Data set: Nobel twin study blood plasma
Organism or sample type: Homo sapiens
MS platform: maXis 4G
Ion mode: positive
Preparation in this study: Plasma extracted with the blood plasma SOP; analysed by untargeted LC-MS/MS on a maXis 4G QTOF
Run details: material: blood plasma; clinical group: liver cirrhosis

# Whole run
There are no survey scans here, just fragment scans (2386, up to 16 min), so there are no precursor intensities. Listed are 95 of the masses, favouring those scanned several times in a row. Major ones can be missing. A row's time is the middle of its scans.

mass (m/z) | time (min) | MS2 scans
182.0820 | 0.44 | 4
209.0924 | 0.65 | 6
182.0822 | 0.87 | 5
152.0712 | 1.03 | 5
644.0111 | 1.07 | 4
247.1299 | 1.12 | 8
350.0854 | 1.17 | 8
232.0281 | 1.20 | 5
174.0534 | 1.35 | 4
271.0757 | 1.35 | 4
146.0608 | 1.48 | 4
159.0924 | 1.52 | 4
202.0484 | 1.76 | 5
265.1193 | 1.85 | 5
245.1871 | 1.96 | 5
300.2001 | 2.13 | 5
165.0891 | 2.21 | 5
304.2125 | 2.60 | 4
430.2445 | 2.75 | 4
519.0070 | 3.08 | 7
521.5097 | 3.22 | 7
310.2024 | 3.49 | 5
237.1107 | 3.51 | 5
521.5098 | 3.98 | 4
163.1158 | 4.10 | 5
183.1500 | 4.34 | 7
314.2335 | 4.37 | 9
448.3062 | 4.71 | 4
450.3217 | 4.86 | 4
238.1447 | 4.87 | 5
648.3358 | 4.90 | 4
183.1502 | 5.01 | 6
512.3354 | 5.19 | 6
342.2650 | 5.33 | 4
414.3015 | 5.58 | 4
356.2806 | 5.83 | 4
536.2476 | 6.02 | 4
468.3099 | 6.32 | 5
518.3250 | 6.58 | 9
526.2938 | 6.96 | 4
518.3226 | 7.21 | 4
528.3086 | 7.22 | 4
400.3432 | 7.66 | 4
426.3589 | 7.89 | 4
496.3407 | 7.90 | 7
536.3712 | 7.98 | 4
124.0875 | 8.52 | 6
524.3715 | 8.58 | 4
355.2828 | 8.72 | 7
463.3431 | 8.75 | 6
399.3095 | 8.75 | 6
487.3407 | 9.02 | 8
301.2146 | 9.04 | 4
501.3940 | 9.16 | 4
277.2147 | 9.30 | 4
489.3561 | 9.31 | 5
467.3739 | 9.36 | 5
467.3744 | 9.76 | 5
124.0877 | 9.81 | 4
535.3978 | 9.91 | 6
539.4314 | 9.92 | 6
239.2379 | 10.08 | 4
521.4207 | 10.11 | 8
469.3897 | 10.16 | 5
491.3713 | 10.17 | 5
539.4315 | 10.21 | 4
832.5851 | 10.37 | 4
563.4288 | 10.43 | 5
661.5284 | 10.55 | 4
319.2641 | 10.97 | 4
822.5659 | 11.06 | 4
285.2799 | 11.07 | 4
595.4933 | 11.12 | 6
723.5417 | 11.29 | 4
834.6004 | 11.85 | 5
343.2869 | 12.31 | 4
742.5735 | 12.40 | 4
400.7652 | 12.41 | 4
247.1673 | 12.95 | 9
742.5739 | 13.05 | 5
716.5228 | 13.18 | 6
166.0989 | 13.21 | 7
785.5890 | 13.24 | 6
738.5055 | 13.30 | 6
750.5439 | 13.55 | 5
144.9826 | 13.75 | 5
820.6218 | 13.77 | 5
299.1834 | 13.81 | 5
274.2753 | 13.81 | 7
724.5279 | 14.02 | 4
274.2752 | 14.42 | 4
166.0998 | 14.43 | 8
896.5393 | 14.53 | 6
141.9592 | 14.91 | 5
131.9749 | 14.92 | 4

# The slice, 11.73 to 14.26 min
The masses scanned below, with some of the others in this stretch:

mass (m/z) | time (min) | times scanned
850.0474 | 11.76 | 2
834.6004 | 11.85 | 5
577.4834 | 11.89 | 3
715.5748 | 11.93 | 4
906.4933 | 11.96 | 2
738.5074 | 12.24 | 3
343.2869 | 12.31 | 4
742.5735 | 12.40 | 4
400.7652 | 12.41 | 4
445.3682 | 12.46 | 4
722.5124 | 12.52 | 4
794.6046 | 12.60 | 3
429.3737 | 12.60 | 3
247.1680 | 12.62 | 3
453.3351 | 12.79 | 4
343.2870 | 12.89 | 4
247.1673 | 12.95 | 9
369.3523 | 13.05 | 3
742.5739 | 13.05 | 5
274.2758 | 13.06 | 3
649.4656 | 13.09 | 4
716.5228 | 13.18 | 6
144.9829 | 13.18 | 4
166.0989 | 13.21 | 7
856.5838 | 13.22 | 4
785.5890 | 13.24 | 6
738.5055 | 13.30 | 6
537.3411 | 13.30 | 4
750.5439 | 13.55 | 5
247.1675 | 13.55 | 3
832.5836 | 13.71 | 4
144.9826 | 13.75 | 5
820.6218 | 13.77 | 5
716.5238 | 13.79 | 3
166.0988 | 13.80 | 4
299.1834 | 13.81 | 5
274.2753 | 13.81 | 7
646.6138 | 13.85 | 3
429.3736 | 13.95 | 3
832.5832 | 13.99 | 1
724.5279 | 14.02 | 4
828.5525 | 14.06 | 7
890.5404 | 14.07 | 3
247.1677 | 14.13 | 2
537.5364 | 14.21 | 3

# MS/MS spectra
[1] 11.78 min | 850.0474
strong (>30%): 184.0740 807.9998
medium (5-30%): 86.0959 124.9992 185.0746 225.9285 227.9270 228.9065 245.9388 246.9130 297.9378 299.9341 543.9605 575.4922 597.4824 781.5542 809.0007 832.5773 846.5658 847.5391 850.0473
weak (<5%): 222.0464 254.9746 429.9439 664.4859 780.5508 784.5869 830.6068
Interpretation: Losses from the precursor: C3H6 to 807.9998. By mass alone: 86.0959 C5H12N+.

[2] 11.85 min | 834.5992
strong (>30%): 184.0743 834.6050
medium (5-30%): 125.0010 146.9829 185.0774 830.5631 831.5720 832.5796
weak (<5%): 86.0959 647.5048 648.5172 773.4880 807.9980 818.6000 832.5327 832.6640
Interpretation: Probably PC 40:6, C48H84NO8P, as [M+H]+. This scan alone may not settle the call.
Fragment ions: 834.6050: C48H85NO8P+ (precursor); 184.0743: C5H15NO4P+; 125.0010: C2H6O4P+; 86.0959: C5H12N+

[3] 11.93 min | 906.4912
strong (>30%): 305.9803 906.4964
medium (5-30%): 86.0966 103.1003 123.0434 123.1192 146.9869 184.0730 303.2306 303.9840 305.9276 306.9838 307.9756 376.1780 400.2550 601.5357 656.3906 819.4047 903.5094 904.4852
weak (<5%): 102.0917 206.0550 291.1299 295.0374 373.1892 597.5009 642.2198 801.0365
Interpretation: By mass alone: 102.0917 C5H12NO+, 86.0966 C5H12N+.

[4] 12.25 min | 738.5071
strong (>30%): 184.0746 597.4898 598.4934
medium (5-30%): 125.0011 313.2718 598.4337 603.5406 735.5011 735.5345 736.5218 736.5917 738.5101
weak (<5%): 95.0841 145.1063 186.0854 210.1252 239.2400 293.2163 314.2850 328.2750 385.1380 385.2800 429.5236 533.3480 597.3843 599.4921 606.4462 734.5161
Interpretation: The ion is C41H73NO8P+. Likely class: Glycerophospholipids. This scan alone may not settle the call.
Fragment ions: 738.5101: C41H73NO8P+ (precursor); 597.4898: C39H65O4+; 210.1252: C8H21NO3P+; 184.0746: C5H15NO4P+; 125.0011: C2H6O4P+

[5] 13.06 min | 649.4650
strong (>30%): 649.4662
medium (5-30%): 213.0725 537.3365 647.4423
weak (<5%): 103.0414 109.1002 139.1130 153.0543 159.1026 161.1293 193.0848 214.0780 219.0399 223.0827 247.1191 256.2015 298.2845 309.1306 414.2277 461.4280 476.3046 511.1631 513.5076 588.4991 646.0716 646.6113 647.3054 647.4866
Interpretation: By mass alone: 159.1026 C8H15O3+, 139.1130 C9H15O+.

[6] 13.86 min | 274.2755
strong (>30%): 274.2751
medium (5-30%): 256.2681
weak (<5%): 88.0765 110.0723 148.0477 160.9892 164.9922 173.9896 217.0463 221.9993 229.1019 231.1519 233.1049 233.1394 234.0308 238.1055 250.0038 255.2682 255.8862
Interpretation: The ion is C16H36NO2+. This scan alone may not settle the call.

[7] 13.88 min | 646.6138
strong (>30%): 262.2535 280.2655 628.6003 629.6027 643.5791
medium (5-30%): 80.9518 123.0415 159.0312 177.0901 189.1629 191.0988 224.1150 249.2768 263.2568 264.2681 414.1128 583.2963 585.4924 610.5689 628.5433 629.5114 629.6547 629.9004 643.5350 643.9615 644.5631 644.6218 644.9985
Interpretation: Likely formula C42H79NO3 ([M+H]+, ion C42H80NO3+).

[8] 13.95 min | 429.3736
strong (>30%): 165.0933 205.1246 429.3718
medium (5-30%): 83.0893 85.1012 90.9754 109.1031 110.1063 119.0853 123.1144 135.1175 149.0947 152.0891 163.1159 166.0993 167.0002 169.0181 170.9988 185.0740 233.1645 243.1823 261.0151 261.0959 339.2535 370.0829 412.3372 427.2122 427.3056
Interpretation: Best ion formula, uncertain: C29H49O2+. Some main peaks are unassigned, so the spectrum may be mixed.

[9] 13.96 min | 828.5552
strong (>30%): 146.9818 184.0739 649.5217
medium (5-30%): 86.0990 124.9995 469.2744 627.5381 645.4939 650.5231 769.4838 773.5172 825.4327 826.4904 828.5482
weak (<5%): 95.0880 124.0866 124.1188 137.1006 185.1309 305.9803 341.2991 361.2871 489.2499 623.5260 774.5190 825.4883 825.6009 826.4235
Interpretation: The ion is C46H80NNaO8P+. Likely class: Glycerophospholipids. This scan alone may not settle the call.
Fragment ions: 828.5482: C46H80NNaO8P+ (precursor); 773.5172: C45H74O8P+; 769.4838: C43H71NaO8P+ (C3H9N lost); 627.5381: C41H71O4+; 469.2744: C25H42O6P+; 146.9818: C2H5NaO4P+

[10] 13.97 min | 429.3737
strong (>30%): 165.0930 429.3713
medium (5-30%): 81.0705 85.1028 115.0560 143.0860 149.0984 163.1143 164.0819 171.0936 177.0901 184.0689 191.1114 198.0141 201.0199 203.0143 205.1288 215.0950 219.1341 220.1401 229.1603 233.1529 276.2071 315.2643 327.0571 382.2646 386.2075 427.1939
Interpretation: Best ion formula, uncertain: C29H49O2+.

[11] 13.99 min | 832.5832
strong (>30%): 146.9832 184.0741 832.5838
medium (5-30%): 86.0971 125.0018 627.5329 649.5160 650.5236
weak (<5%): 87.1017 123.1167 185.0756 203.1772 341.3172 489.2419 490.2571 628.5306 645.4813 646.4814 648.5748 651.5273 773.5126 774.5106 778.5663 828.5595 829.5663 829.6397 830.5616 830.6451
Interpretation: Best ion formula, uncertain: C46H84NNaO8P+. Likely class: Glycerophospholipids.
Fragment ions: 832.5838: C46H84NNaO8P+ (precursor); 774.5106: C42H74NNaO8P+ (C4H10 lost); 773.5126: C43H75NaO8P+ (C3H9N lost); 650.5236: C37H74NNaO4P+; 627.5329: C39H72NaO4+; 146.9832: C2H5NaO4P+; 86.0971: C5H12N+

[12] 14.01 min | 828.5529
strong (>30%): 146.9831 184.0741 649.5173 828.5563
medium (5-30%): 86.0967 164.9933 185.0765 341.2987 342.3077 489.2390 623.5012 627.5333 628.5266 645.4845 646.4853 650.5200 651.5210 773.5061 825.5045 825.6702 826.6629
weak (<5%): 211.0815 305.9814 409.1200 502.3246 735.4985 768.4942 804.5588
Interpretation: The ion is C48H79NO8P+. This scan alone may not settle the call.

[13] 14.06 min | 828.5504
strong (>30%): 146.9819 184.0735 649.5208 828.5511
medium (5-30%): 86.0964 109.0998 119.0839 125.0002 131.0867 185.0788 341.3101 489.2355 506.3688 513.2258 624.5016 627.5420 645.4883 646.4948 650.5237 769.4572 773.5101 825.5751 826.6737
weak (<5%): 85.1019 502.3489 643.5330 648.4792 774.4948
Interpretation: The ion is C46H80NNaO8P+. This scan alone may not settle the call.
Fragment ions: 828.5511: C46H80NNaO8P+ (precursor); 341.3101: C24H39N+•; 146.9819: C2H5NaO4P+; 131.0867: C10H11+; 86.0964: C5H12N+; 85.1019: C6H13+

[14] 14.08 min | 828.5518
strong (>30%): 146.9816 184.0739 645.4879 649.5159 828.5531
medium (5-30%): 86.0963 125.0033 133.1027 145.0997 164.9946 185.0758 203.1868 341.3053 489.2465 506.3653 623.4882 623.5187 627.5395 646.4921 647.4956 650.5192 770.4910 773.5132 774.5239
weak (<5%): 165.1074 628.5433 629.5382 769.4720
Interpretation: Best ion formula, uncertain: C46H80NNaO8P+.
Fragment ions: 828.5531: C46H80NNaO8P+ (precursor); 506.3653: C33H48NO3+; 341.3053: C21H41O3+; 146.9816: C2H5NaO4P+; 86.0963: C5H12N+

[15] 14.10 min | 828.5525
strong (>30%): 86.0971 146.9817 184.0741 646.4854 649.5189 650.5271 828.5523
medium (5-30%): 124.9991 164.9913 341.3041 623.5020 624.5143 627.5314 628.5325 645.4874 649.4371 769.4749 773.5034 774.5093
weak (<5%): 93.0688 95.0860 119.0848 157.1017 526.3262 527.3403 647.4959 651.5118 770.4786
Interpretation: The ion is C46H80NNaO8P+. This scan alone may not settle the call.
Fragment ions: 828.5523: C46H80NNaO8P+ (precursor); 773.5034: C42H73NNaO8P+•; 649.4371: C39H63NaO4P+; 146.9817: C2H5NaO4P+; 86.0971: C5H12N+

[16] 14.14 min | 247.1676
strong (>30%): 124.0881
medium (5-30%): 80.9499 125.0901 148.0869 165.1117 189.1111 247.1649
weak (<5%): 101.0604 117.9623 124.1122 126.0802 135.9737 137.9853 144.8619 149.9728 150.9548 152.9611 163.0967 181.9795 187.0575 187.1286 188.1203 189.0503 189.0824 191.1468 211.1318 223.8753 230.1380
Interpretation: The ion is C12H19N6+. This scan alone may not settle the call.
Fragment ions: 247.1649: C12H19N6+ (precursor); 148.0869: C8H10N3+ (C4H9N3 lost); 124.0881: C6H10N3+

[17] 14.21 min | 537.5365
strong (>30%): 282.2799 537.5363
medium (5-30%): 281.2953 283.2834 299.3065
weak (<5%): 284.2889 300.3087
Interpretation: [M+H]+ of C34H68N2O2; a weak lead is N-[2-(hexadecanoylamino)ethyl]hexadecanamide, CCCCCCCCCCCCCCCC(=O)NCCNC(=O)CCCCCCCCCCCCCCC or something close to it. Likely class: Fatty Acyls.
Fragment ions: 537.5363: C34H69N2O2+ (precursor); 299.3065: C18H39N2O+; 282.2799: C18H36NO+; 281.2953: C18H37N2+

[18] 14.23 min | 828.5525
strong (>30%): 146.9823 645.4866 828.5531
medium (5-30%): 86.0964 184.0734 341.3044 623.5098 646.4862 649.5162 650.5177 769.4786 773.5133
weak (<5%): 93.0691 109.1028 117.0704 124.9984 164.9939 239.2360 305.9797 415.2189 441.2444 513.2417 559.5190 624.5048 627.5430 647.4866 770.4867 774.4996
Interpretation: Tentatively the lipid PC 38:6 (C46H80NO8P, [M+Na]+).
Fragment ions: 828.5531: C46H80NNaO8P+ (precursor); 769.4786: C43H71NaO8P+ (C3H9N lost); 513.2417: C27H39NaO6P+; 441.2444: C30H33O3+; 341.3044: C21H41O3+; 164.9939: C2H7NaO5P+; 146.9823: C2H5NaO4P+; 117.0704: C9H9+; 86.0964: C5H12N+

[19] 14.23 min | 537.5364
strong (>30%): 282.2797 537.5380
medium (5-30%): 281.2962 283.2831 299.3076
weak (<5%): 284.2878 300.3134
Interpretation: [M+H]+ of C34H68N2O2; a weak lead is N-[2-(hexadecanoylamino)ethyl]hexadecanamide, CCCCCCCCCCCCCCCC(=O)NCCNC(=O)CCCCCCCCCCCCCCC or something close to it.
Fragment ions: 537.5380: C34H69N2O2+ (precursor); 299.3076: C18H39N2O+; 282.2797: C18H36NO+; 281.2962: C18H37N2+

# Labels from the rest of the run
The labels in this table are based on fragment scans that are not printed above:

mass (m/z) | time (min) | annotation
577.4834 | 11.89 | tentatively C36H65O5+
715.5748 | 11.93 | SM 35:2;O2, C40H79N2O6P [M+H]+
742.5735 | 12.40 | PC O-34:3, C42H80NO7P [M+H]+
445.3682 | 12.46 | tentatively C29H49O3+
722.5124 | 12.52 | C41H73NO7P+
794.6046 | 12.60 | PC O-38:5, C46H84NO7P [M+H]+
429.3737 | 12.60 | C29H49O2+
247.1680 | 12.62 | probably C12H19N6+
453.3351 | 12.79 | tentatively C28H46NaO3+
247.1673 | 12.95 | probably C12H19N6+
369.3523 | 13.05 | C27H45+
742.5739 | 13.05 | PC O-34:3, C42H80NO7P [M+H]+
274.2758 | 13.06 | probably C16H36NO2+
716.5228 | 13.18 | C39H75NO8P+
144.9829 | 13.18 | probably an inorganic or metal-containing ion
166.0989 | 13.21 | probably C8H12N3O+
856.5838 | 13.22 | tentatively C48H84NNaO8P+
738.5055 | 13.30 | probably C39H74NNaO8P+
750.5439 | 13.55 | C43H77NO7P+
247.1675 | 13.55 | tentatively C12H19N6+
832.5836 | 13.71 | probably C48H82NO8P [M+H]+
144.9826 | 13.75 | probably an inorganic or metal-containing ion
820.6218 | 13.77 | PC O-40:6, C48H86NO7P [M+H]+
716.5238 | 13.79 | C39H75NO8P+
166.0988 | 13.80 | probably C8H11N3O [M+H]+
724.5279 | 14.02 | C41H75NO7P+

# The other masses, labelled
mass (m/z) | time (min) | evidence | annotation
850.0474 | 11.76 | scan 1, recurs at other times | unlabelled (perhaps background, or a peak's tail)
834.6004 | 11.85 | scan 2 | likely PC 40:6, C48H84NO8P [M+H]+
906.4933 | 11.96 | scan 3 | unlabelled
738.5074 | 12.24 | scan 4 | probably C41H73NO8P+
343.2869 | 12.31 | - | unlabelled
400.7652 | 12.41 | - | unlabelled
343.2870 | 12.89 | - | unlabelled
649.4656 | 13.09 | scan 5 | unlabelled
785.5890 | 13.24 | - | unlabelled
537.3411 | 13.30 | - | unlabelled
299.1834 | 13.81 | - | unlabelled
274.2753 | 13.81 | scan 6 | probably C16H36NO2+
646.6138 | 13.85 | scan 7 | probably C42H79NO3 [M+H]+
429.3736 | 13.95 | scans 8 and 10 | tentatively C29H49O2+ (the spectrum may be mixed)
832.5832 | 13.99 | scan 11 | tentatively C46H84NNaO8P+
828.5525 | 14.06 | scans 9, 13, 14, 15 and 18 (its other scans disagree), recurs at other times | tentatively PC 38:6, C46H80NO8P [M+Na]+ (perhaps background, or a peak's tail)
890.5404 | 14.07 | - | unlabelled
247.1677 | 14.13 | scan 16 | probably C12H19N6+
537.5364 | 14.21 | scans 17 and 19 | tentatively N-[2-(hexadecanoylamino)ethyl]hexadecanamide or an isomer, C34H68N2O2 [M+H]+, usually a lab contaminant